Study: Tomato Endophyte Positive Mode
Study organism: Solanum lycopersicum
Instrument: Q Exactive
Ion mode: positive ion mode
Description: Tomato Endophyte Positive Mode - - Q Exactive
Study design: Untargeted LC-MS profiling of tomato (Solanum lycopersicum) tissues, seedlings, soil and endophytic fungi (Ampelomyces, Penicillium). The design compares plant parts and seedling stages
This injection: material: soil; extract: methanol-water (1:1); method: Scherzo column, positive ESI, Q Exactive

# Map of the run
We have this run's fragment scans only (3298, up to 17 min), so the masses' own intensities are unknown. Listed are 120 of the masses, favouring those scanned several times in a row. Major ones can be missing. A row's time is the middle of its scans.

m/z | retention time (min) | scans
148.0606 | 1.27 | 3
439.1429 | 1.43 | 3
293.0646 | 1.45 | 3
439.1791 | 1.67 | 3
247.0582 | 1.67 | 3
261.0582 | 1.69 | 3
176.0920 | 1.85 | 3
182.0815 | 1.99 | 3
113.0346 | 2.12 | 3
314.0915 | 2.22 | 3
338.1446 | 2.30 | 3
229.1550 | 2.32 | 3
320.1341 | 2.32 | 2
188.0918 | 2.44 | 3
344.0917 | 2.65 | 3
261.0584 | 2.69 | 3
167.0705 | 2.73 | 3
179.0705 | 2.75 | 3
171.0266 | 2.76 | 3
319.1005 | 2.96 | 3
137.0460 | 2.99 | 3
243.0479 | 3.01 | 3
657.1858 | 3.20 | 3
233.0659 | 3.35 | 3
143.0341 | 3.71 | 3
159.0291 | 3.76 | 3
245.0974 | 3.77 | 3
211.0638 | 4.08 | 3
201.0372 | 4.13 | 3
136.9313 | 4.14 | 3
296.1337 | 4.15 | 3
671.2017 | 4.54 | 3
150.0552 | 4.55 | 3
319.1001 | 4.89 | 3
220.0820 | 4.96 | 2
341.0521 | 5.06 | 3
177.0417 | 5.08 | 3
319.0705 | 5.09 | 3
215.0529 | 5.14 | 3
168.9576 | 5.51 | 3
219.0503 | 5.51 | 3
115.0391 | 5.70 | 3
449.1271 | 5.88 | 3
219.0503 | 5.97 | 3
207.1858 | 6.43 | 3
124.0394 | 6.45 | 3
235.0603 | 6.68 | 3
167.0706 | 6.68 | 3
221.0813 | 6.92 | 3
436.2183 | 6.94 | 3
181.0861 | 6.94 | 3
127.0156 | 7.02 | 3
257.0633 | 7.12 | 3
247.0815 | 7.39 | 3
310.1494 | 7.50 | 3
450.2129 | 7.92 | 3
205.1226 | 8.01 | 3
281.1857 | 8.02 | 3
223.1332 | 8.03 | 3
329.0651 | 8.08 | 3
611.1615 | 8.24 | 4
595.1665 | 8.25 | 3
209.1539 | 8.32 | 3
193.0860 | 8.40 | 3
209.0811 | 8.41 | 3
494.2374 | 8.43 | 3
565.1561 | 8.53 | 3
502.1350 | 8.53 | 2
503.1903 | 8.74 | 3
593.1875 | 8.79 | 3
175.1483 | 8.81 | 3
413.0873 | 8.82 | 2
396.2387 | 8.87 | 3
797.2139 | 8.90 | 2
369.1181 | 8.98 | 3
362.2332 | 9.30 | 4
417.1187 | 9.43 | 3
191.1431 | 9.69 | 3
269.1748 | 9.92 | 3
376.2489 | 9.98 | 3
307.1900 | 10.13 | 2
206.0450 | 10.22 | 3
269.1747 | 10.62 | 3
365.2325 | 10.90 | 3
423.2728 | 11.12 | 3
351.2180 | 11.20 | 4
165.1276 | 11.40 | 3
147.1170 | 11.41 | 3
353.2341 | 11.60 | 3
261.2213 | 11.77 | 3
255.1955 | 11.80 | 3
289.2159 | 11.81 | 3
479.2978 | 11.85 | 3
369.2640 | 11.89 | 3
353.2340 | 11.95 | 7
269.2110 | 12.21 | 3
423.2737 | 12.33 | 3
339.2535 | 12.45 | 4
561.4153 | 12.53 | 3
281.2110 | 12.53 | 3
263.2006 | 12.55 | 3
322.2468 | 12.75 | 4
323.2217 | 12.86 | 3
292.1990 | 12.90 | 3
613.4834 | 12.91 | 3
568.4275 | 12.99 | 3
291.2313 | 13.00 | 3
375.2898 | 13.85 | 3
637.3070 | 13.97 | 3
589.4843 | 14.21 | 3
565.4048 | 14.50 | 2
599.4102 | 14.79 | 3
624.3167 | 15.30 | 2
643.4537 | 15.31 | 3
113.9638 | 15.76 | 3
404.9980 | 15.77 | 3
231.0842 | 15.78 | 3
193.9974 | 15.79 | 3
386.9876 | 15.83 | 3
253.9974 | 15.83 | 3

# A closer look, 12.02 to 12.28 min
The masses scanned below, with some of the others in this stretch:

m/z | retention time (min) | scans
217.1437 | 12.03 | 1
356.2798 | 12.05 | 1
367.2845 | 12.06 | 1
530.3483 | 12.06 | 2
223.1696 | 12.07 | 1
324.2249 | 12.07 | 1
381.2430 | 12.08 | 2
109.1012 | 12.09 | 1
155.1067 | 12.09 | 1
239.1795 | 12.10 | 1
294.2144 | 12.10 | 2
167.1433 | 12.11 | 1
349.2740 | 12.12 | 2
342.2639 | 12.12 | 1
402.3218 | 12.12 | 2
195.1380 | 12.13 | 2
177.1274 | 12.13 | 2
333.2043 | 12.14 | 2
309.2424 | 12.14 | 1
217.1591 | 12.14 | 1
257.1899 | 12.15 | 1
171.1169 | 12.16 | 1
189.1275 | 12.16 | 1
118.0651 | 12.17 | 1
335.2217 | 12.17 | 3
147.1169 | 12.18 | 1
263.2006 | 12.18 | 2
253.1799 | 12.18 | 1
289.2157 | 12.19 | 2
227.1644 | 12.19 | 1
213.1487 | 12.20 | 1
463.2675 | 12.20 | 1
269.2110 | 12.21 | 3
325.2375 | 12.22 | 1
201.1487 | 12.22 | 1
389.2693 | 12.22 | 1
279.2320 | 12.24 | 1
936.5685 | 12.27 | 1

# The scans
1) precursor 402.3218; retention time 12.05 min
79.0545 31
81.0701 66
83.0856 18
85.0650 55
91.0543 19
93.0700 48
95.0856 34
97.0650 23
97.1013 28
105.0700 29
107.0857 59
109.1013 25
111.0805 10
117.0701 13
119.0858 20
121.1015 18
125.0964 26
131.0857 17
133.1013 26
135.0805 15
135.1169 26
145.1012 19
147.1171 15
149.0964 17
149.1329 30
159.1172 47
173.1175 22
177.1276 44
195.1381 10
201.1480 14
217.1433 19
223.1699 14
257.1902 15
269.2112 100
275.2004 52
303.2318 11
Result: C22H44NO5+; most likely C22H40O5 as [M+NH4]+. No structure assigned. Estimated probability 0.79.
Assigned peaks:
303.2318 = C20H31O2+
269.2112 = C16H29O3+
217.1433 = C11H21O4+
201.1480 = C11H21O3+
195.1381 = C12H19O2+
177.1276 = C12H17O+
173.1175 = C9H17O3+
159.1172 = C12H15+
149.1329 = C11H17+
149.0964 = C10H13O+
147.1171 = C11H15+
145.1012 = C11H13+
135.1169 = C10H15+
135.0805 = C9H11O+
133.1013 = C10H13+
131.0857 = C10H11+
125.0964 = C8H13O+
121.1015 = C9H13+
119.0858 = C9H11+
117.0701 = C9H9+
111.0805 = C7H11O+
109.1013 = C8H13+
107.0857 = C8H11+
105.0700 = C8H9+
97.1013 = C7H13+
97.0650 = C6H9O+
95.0856 = C7H11+
93.0700 = C7H9+
91.0543 = C7H7+
85.0650 = C5H9O+
83.0856 = C6H11+
81.0701 = C6H9+
79.0545 = C6H7+

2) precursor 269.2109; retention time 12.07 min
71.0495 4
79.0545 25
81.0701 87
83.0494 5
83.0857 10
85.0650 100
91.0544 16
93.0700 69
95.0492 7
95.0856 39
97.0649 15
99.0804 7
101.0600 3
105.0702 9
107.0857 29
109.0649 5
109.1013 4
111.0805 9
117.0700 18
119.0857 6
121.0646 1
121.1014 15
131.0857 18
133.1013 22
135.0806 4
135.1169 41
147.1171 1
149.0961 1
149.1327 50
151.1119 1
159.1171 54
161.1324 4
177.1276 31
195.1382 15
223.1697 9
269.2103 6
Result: Best ion formula, uncertain: C16H29O3+. Estimated probability 0.86.
Assigned peaks:
269.2103 = C16H29O3+ (precursor)
223.1697 = C14H23O2+ (loss of C2H6O)
195.1382 = C12H19O2+ (loss of C4H10O)
149.1327 = C11H17+
135.1169 = C10H15+
133.1013 = C10H13+
131.0857 = C10H11+
121.1014 = C9H13+
119.0857 = C9H11+
117.0700 = C9H9+
111.0805 = C7H11O+
109.1013 = C8H13+
109.0649 = C7H9O+
107.0857 = C8H11+
105.0702 = C8H9+
99.0804 = C6H11O+
97.0649 = C6H9O+
95.0856 = C7H11+
95.0492 = C6H7O+
93.0700 = C7H9+
91.0544 = C7H7+
85.0650 = C5H9O+
83.0857 = C6H11+
83.0494 = C5H7O+
81.0701 = C6H9+
79.0545 = C6H7+
71.0495 = C4H7O+

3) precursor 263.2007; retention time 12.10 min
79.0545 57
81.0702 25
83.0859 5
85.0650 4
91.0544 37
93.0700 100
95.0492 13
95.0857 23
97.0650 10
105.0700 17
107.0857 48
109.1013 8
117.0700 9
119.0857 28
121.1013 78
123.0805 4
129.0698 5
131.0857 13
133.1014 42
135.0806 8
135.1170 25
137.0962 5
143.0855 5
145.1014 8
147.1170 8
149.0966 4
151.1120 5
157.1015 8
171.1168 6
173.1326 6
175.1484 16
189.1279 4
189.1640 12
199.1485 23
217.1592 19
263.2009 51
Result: Ion formula C17H27O2+; adduct and structure open. Estimated probability 1.00.
Assigned peaks:
263.2009 = C17H27O2+ (precursor)
217.1592 = C15H21O+ (loss of C2H6O)
199.1485 = C15H19+
189.1640 = C14H21+ (loss of C3H6O2)
175.1484 = C13H19+ (loss of C4H8O2)
173.1326 = C13H17+ (loss of C4H10O2)
151.1120 = C10H15O+
147.1170 = C11H15+
145.1014 = C11H13+
143.0855 = C11H11+
137.0962 = C9H13O+
135.1170 = C10H15+
135.0806 = C9H11O+
133.1014 = C10H13+
131.0857 = C10H11+
129.0698 = C10H9+
123.0805 = C8H11O+
121.1013 = C9H13+
119.0857 = C9H11+
117.0700 = C9H9+
109.1013 = C8H13+
107.0857 = C8H11+
105.0700 = C8H9+
97.0650 = C6H9O+
95.0857 = C7H11+
95.0492 = C6H7O+
93.0700 = C7H9+
91.0544 = C7H7+
83.0859 = C6H11+
81.0702 = C6H9+
79.0545 = C6H7+

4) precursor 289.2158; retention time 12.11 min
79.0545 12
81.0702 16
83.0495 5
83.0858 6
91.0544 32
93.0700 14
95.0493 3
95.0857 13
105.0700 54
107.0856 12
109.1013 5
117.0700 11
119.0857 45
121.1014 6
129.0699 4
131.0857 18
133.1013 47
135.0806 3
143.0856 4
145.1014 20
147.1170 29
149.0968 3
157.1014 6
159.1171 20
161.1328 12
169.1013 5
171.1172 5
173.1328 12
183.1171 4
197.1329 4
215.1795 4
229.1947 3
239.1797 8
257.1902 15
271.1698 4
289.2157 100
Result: Ion formula C19H29O2+; adduct and structure open. Estimated probability 1.00.
Assigned peaks:
289.2157 = C19H29O2+ (precursor)
257.1902 = C18H25O+ (loss of CH4O)
239.1797 = C18H23+
229.1947 = C17H25+ (loss of C2H4O2)
215.1795 = C16H23+ (loss of C3H6O2)
173.1328 = C13H17+
171.1172 = C13H15+
161.1328 = C12H17+
159.1171 = C12H15+
157.1014 = C12H13+
149.0968 = C10H13O+
147.1170 = C11H15+
145.1014 = C11H13+
143.0856 = C11H11+
135.0806 = C9H11O+
133.1013 = C10H13+
131.0857 = C10H11+
129.0699 = C10H9+
121.1014 = C9H13+
119.0857 = C9H11+
117.0700 = C9H9+
109.1013 = C8H13+
107.0856 = C8H11+
105.0700 = C8H9+
95.0857 = C7H11+
95.0493 = C6H7O+
93.0700 = C7H9+
91.0544 = C7H7+
83.0858 = C6H11+
83.0495 = C5H7O+
81.0702 = C6H9+
79.0545 = C6H7+

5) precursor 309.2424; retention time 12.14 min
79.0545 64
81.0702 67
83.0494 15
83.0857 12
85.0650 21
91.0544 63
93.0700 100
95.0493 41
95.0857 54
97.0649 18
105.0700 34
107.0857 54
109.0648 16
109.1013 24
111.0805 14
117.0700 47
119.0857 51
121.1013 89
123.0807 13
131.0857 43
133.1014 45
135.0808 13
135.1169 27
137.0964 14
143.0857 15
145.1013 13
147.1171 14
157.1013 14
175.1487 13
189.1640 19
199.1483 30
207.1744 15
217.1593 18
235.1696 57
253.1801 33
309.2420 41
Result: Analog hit: Dihydrotestosterone | CC12CCC3C(CCC4CC(=O)CCC43C)C1CCC2O | [M+H]+ | delta +18.0106 | +H2O. Ion formula C19H33O3+. Treat the relationship as a lead only.
Assigned peaks:
309.2420 = C19H33O3+ (precursor)
157.1013 = C12H13+
147.1171 = C11H15+
145.1013 = C11H13+
143.0857 = C11H11+
137.0964 = C9H13O+
135.1169 = C10H15+
135.0808 = C9H11O+
133.1014 = C10H13+
131.0857 = C10H11+
123.0807 = C8H11O+
121.1013 = C9H13+
119.0857 = C9H11+
117.0700 = C9H9+
111.0805 = C7H11O+
109.1013 = C8H13+
109.0648 = C7H9O+
107.0857 = C8H11+
105.0700 = C8H9+
97.0649 = C6H9O+
95.0857 = C7H11+
95.0493 = C6H7O+
93.0700 = C7H9+
91.0544 = C7H7+
85.0650 = C5H9O+
83.0857 = C6H11+
83.0494 = C5H7O+
81.0702 = C6H9+
79.0545 = C6H7+

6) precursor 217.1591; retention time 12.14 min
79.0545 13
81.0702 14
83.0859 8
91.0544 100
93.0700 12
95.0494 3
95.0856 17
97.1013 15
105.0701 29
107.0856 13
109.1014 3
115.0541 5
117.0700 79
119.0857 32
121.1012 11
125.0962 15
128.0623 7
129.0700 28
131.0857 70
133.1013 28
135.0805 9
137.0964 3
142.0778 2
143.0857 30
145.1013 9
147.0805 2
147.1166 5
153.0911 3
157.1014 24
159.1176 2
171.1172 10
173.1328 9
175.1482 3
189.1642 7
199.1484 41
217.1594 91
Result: Ion formula C15H21O+; adduct and structure open. Estimated probability 1.00.
Assigned peaks:
217.1594 = C15H21O+ (precursor)
199.1484 = C15H19+ (loss of H2O)
189.1642 = C14H21+ (loss of CO)
173.1328 = C13H17+ (loss of C2H4O)
171.1172 = C13H15+ (loss of C2H6O)
157.1014 = C12H13+ (loss of C3H8O)
147.1166 = C11H15+ (loss of C4H6O)
145.1013 = C11H13+ (loss of C4H8O)
143.0857 = C11H11+ (loss of C4H10O)
135.0805 = C9H11O+ (loss of C6H10)
133.1013 = C10H13+ (loss of C5H8O)
131.0857 = C10H11+ (loss of C5H10O)
129.0700 = C10H9+ (loss of C5H12O)
125.0962 = C8H13O+ (loss of C7H8)
121.1012 = C9H13+ (loss of C6H8O)
119.0857 = C9H11+ (loss of C6H10O)
117.0700 = C9H9+
115.0541 = C9H7+
107.0856 = C8H11+
105.0701 = C8H9+
97.1013 = C7H13+
95.0856 = C7H11+
93.0700 = C7H9+
91.0544 = C7H7+
83.0859 = C6H11+
81.0702 = C6H9+
79.0545 = C6H7+

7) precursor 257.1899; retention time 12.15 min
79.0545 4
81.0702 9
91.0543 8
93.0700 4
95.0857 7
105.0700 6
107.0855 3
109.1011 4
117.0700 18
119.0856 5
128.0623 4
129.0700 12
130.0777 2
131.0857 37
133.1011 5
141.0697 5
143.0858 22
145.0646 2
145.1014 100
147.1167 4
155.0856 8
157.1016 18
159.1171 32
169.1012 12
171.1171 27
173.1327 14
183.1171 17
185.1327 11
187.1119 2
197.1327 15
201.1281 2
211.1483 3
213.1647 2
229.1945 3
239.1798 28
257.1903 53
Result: Ion formula C18H25O+; adduct and structure open. Estimated probability 1.00.
Assigned peaks:
257.1903 = C18H25O+ (precursor)
239.1798 = C18H23+ (loss of H2O)
197.1327 = C15H17+ (loss of C3H8O)
185.1327 = C14H17+ (loss of C4H8O)
183.1171 = C14H15+ (loss of C4H10O)
173.1327 = C13H17+ (loss of C5H8O)
171.1171 = C13H15+ (loss of C5H10O)
169.1012 = C13H13+ (loss of C5H12O)
159.1171 = C12H15+ (loss of C6H10O)
157.1016 = C12H13+
155.0856 = C12H11+
145.1014 = C11H13+
143.0858 = C11H11+
141.0697 = C11H9+
133.1011 = C10H13+
131.0857 = C10H11+
129.0700 = C10H9+
119.0856 = C9H11+
117.0700 = C9H9+
105.0700 = C8H9+
95.0857 = C7H11+
93.0700 = C7H9+
91.0543 = C7H7+
81.0702 = C6H9+

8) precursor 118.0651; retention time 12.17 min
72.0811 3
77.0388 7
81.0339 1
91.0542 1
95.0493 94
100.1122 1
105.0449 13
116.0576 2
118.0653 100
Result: Best ion formula, uncertain: C8H8N+.

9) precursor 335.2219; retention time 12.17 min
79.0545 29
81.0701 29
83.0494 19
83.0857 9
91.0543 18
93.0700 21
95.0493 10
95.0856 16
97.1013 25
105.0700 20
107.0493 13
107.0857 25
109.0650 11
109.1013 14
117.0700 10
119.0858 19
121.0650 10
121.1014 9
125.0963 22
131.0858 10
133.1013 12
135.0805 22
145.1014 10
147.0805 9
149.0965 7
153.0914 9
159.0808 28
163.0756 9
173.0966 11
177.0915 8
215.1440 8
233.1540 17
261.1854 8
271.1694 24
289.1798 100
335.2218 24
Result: Ion formula C20H31O4+; adduct and structure open. Estimated probability 1.00.
Assigned peaks:
335.2218 = C20H31O4+ (precursor)
289.1798 = C18H25O3+ (loss of C2H6O)
271.1694 = C18H23O2+
261.1854 = C17H25O2+ (loss of C3H6O2)
233.1540 = C15H21O2+
215.1440 = C15H19O+
177.0915 = C11H13O2+
173.0966 = C12H13O+
163.0756 = C10H11O2+
159.0808 = C11H11O+
153.0914 = C9H13O2+
149.0965 = C10H13O+
147.0805 = C10H11O+
145.1014 = C11H13+
135.0805 = C9H11O+
133.1013 = C10H13+
131.0858 = C10H11+
125.0963 = C8H13O+
121.1014 = C9H13+
121.0650 = C8H9O+
119.0858 = C9H11+
117.0700 = C9H9+
109.1013 = C8H13+
109.0650 = C7H9O+
107.0857 = C8H11+
107.0493 = C7H7O+
105.0700 = C8H9+
97.1013 = C7H13+
95.0856 = C7H11+
95.0493 = C6H7O+
93.0700 = C7H9+
91.0543 = C7H7+
83.0857 = C6H11+
83.0494 = C5H7O+
81.0701 = C6H9+
79.0545 = C6H7+

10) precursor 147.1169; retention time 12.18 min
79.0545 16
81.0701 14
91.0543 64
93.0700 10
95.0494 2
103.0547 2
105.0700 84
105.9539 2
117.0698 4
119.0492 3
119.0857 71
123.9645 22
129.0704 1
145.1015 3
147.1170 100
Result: Ion formula C11H15+; adduct and structure open. Estimated probability 1.00.
Assigned peaks:
147.1170 = C11H15+ (precursor)
119.0857 = C9H11+ (loss of C2H4)
117.0698 = C9H9+ (loss of C2H6)
105.0700 = C8H9+ (loss of C3H6)
93.0700 = C7H9+ (loss of C4H6)
91.0543 = C7H7+ (loss of C4H8)
81.0701 = C6H9+ (loss of C5H6)
79.0545 = C6H7+ (loss of C5H8)

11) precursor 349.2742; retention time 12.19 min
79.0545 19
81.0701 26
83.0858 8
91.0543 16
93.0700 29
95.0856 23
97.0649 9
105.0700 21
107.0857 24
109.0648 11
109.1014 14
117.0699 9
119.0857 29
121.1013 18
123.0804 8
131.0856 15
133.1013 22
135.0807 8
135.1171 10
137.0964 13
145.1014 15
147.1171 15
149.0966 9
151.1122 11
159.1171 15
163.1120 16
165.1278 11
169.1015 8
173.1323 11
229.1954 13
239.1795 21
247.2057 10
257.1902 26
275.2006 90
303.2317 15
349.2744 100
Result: Elutes with scan 1, and together they fit one molecule, C22H40O5, as [M+NH4]+ there and [M+H-2H2O]+ here. That would make the ion C22H37O3+.
Assigned peaks:
349.2744 = C22H37O3+ (precursor)
275.2006 = C18H27O2+ (loss of C4H10O)
247.2057 = C17H27O+
229.1954 = C17H25+
173.1323 = C13H17+
165.1278 = C11H17O+
163.1120 = C11H15O+
159.1171 = C12H15+
151.1122 = C10H15O+
149.0966 = C10H13O+
147.1171 = C11H15+
145.1014 = C11H13+
137.0964 = C9H13O+
135.1171 = C10H15+
135.0807 = C9H11O+
133.1013 = C10H13+
131.0856 = C10H11+
123.0804 = C8H11O+
121.1013 = C9H13+
119.0857 = C9H11+
117.0699 = C9H9+
109.1014 = C8H13+
109.0648 = C7H9O+
107.0857 = C8H11+
105.0700 = C8H9+
97.0649 = C6H9O+
95.0856 = C7H11+
93.0700 = C7H9+
91.0543 = C7H7+
83.0858 = C6H11+
81.0701 = C6H9+
79.0545 = C6H7+

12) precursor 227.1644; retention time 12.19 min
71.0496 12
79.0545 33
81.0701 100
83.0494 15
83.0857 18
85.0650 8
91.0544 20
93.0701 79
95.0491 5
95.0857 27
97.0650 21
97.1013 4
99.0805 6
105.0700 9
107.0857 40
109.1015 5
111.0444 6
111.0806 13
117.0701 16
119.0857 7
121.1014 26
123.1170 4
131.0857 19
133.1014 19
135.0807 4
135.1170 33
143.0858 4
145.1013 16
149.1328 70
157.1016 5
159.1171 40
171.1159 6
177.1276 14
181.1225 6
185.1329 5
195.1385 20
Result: Ion formula C13H23O3+; adduct and structure open. Estimated probability 1.00.
Assigned peaks:
195.1385 = C12H19O2+ (loss of CH4O)
181.1225 = C11H17O2+ (loss of C2H6O)
177.1276 = C12H17O+
159.1171 = C12H15+
157.1016 = C12H13+
149.1328 = C11H17+ (loss of C2H6O3)
145.1013 = C11H13+
135.1170 = C10H15+ (loss of C3H8O3)
133.1014 = C10H13+
131.0857 = C10H11+
121.1014 = C9H13+
119.0857 = C9H11+
117.0701 = C9H9+
111.0806 = C7H11O+
111.0444 = C6H7O2+
109.1015 = C8H13+
107.0857 = C8H11+
105.0700 = C8H9+
99.0805 = C6H11O+
97.0650 = C6H9O+
95.0857 = C7H11+
95.0491 = C6H7O+
93.0701 = C7H9+
91.0544 = C7H7+
85.0650 = C5H9O+
83.0857 = C6H11+
83.0494 = C5H7O+
81.0701 = C6H9+
79.0545 = C6H7+
71.0496 = C4H7O+

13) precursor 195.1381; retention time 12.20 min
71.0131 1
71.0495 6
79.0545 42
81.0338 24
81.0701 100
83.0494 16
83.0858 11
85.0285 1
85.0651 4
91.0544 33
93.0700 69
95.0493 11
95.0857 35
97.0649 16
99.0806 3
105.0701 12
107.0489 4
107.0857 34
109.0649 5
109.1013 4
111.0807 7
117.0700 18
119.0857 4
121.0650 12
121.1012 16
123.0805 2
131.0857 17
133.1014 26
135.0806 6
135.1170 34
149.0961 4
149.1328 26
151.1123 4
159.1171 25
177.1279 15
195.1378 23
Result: Ion formula C12H19O2+; adduct and structure open. Estimated probability 1.00.
Assigned peaks:
195.1378 = C12H19O2+ (precursor)
177.1279 = C12H17O+ (loss of H2O)
159.1171 = C12H15+ (loss of 2 H2O)
149.1328 = C11H17+ (loss of CH2O2)
135.1170 = C10H15+ (loss of C2H4O2)
135.0806 = C9H11O+ (loss of C3H8O)
133.1014 = C10H13+ (loss of C2H6O2)
131.0857 = C10H11+
121.1012 = C9H13+ (loss of C3H6O2)
121.0650 = C8H9O+ (loss of C4H10O)
117.0700 = C9H9+
111.0807 = C7H11O+ (loss of C5H8O)
109.1013 = C8H13+ (loss of C4H6O2)
109.0649 = C7H9O+ (loss of C5H10O)
107.0857 = C8H11+ (loss of C4H8O2)
107.0489 = C7H7O+ (loss of C5H12O)
105.0701 = C8H9+ (loss of C4H10O2)
97.0649 = C6H9O+ (loss of C6H10O)
95.0857 = C7H11+
95.0493 = C6H7O+
93.0700 = C7H9+
91.0544 = C7H7+
85.0651 = C5H9O+
83.0858 = C6H11+
83.0494 = C5H7O+
81.0701 = C6H9+
81.0338 = C5H5O+
79.0545 = C6H7+
71.0495 = C4H7O+

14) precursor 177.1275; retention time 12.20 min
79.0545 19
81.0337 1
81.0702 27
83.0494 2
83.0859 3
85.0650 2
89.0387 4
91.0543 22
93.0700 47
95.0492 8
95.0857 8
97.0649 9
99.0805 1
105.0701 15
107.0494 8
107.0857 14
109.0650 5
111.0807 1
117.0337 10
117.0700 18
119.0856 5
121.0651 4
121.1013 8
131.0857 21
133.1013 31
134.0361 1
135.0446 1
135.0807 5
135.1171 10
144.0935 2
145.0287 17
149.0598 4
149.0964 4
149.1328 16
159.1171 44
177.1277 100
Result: Ion formula C12H17O+; adduct and structure open. Estimated probability 1.00.
Assigned peaks:
177.1277 = C12H17O+ (precursor)
159.1171 = C12H15+ (loss of H2O)
149.1328 = C11H17+ (loss of CO)
149.0964 = C10H13O+ (loss of C2H4)
135.1171 = C10H15+ (loss of C2H2O)
135.0807 = C9H11O+ (loss of C3H6)
133.1013 = C10H13+ (loss of C2H4O)
131.0857 = C10H11+ (loss of C2H6O)
121.1013 = C9H13+ (loss of C3H4O)
121.0651 = C8H9O+ (loss of C4H8)
119.0856 = C9H11+ (loss of C3H6O)
117.0700 = C9H9+ (loss of C3H8O)
109.0650 = C7H9O+ (loss of C5H8)
107.0857 = C8H11+ (loss of C4H6O)
107.0494 = C7H7O+ (loss of C5H10)
105.0701 = C8H9+ (loss of C4H8O)
97.0649 = C6H9O+ (loss of C6H8)
95.0857 = C7H11+ (loss of C5H6O)
95.0492 = C6H7O+ (loss of C6H10)
93.0700 = C7H9+ (loss of C5H8O)
91.0543 = C7H7+ (loss of C5H10O)
89.0387 = C7H5+ (loss of C5H12O)
83.0859 = C6H11+ (loss of C6H6O)
83.0494 = C5H7O+ (loss of C7H10)
81.0702 = C6H9+ (loss of C6H8O)
79.0545 = C6H7+ (loss of C6H10O)

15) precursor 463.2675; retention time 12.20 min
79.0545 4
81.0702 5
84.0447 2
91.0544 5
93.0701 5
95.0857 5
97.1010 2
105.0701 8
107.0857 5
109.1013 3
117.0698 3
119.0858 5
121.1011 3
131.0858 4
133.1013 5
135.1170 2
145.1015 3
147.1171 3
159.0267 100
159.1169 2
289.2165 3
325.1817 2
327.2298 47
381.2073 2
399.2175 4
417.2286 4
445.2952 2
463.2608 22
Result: Small ions: 133.1013 C10H13+, 119.0858 C9H11+, 107.0857 C8H11+, 105.0701 C8H9+, 95.0857 C7H11+, 93.0701 C7H9+, 81.0702 C6H9+. Formula candidates: C24H40NaO7+, score 0.12.

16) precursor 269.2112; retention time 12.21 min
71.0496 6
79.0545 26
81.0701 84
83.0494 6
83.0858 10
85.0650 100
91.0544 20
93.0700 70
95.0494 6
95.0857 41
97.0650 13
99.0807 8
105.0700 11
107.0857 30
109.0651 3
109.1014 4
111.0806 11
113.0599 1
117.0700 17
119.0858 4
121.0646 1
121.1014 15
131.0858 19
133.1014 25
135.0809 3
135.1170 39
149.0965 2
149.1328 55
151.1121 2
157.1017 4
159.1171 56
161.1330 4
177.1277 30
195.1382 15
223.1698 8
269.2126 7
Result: Best ion formula, uncertain: C16H29O3+. Estimated probability 0.86.
Assigned peaks:
269.2126 = C16H29O3+ (precursor)
223.1698 = C14H23O2+ (loss of C2H6O)
195.1382 = C12H19O2+ (loss of C4H10O)
149.1328 = C11H17+
135.1170 = C10H15+
133.1014 = C10H13+
131.0858 = C10H11+
121.1014 = C9H13+
117.0700 = C9H9+
111.0806 = C7H11O+
109.1014 = C8H13+
107.0857 = C8H11+
105.0700 = C8H9+
99.0807 = C6H11O+
97.0650 = C6H9O+
95.0857 = C7H11+
95.0494 = C6H7O+
93.0700 = C7H9+
91.0544 = C7H7+
85.0650 = C5H9O+
83.0858 = C6H11+
83.0494 = C5H7O+
81.0701 = C6H9+
79.0545 = C6H7+
71.0496 = C4H7O+

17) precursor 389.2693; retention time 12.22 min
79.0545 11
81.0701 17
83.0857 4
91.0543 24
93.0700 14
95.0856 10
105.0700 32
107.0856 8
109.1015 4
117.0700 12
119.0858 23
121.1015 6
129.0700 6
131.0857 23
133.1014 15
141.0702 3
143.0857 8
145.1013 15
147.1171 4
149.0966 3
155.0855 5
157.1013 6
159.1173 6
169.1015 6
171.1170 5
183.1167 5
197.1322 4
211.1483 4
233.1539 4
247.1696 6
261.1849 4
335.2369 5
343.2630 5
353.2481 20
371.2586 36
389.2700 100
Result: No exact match. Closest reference: Gitoxigenin, CC12CCC(O)CC1CCC1C2CCC2(C)C(C3=CC(=O)OC3)C(O)CC12O ([M+H-H2O]+ 373.2373), shifted by +16.0313 (+CH4). That gives C24H37O4+. The formula is firmer than the structure.
Assigned peaks:
389.2700 = C24H37O4+ (precursor)
371.2586 = C24H35O3+ (loss of H2O)
353.2481 = C24H33O2+ (loss of 2 H2O)
335.2369 = C24H31O+ (loss of 3 H2O)
211.1483 = C16H19+
197.1322 = C15H17+
183.1167 = C14H15+
171.1170 = C13H15+
169.1015 = C13H13+
159.1173 = C12H15+
157.1013 = C12H13+
155.0855 = C12H11+
147.1171 = C11H15+
145.1013 = C11H13+
143.0857 = C11H11+
141.0702 = C11H9+
133.1014 = C10H13+
131.0857 = C10H11+
129.0700 = C10H9+
121.1015 = C9H13+
119.0858 = C9H11+
117.0700 = C9H9+
109.1015 = C8H13+
107.0856 = C8H11+
105.0700 = C8H9+
95.0856 = C7H11+
93.0700 = C7H9+
91.0543 = C7H7+
83.0857 = C6H11+
81.0701 = C6H9+
79.0545 = C6H7+

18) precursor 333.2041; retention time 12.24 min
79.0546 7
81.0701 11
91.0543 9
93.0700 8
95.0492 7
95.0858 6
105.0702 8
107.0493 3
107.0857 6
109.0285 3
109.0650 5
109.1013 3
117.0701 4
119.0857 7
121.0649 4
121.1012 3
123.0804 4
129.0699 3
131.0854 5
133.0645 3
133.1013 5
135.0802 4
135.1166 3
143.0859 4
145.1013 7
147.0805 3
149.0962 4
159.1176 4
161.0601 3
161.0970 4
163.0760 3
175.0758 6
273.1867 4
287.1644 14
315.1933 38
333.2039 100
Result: C18H30NaO4+; most likely C18H30O4 as [M+Na]+. No structure assigned. Estimated probability 0.73.
Assigned peaks:
333.2039 = C18H30NaO4+ (precursor)
315.1933 = C18H28NaO3+ (loss of H2O)
175.0758 = C11H11O2+
163.0760 = C10H11O2+
161.0970 = C11H13O+
161.0601 = C10H9O2+
159.1176 = C12H15+
149.0962 = C10H13O+
147.0805 = C10H11O+
145.1013 = C11H13+
143.0859 = C11H11+
135.1166 = C10H15+
135.0802 = C9H11O+
133.1013 = C10H13+
133.0645 = C9H9O+
131.0854 = C10H11+
129.0699 = C10H9+
123.0804 = C8H11O+
121.1012 = C9H13+
121.0649 = C8H9O+
119.0857 = C9H11+
117.0701 = C9H9+
109.1013 = C8H13+
109.0650 = C7H9O+
109.0285 = C6H5O2+
107.0857 = C8H11+
107.0493 = C7H7O+
105.0702 = C8H9+
95.0858 = C7H11+
95.0492 = C6H7O+
93.0700 = C7H9+
91.0543 = C7H7+
81.0701 = C6H9+
79.0546 = C6H7+

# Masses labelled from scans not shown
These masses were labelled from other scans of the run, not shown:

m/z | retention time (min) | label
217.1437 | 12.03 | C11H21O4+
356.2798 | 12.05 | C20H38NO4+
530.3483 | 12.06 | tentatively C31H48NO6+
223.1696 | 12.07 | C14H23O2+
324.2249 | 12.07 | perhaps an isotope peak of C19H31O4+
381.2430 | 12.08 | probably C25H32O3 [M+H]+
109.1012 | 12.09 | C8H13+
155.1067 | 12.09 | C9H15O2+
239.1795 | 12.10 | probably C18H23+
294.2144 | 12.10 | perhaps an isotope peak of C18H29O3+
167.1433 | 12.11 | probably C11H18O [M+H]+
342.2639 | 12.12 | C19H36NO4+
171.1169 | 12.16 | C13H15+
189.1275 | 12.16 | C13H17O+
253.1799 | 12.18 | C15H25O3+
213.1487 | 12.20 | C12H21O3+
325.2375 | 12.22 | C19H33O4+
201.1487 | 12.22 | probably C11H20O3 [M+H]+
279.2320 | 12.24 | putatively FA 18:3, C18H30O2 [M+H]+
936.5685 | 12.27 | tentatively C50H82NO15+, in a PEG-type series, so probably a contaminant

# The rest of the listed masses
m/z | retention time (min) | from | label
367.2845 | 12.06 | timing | probably [M+H-H2O]+ of the molecule that gives 402.3218 (C22H40O5)
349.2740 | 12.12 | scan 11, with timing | probably [M+H-2H2O]+ of the molecule that gives 402.3218 (C22H40O5)
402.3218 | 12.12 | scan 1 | probably C22H40O5 [M+NH4]+
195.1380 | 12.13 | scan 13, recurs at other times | C12H19O2+ (perhaps background, or a peak's tail)
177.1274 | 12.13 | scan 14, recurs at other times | C12H17O+ (perhaps background, or a peak's tail)
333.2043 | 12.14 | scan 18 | probably C18H30O4 [M+Na]+
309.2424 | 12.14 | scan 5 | C19H33O3+
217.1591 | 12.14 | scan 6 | C15H21O+
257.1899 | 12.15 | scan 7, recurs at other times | C18H25O+ (perhaps background, or a peak's tail)
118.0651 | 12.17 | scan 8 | tentatively C8H8N+
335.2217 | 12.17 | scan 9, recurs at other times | C20H31O4+ (perhaps background, or a peak's tail)
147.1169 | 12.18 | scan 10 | C11H15+
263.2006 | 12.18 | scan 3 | C17H27O2+
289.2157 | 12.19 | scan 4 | C19H29O2+
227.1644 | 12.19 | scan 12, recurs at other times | C13H23O3+ (perhaps background, or a peak's tail)
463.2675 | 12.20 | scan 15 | no label
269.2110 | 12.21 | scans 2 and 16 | tentatively C16H29O3+
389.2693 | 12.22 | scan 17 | C24H37O4+

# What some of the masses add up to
- At 12.12 min, 3 masses probably come from one molecule, C22H40O5: 402.3218 [M+NH4]+, 367.2845 [M+H-H2O]+ and 349.2740 [M+H-2H2O]+.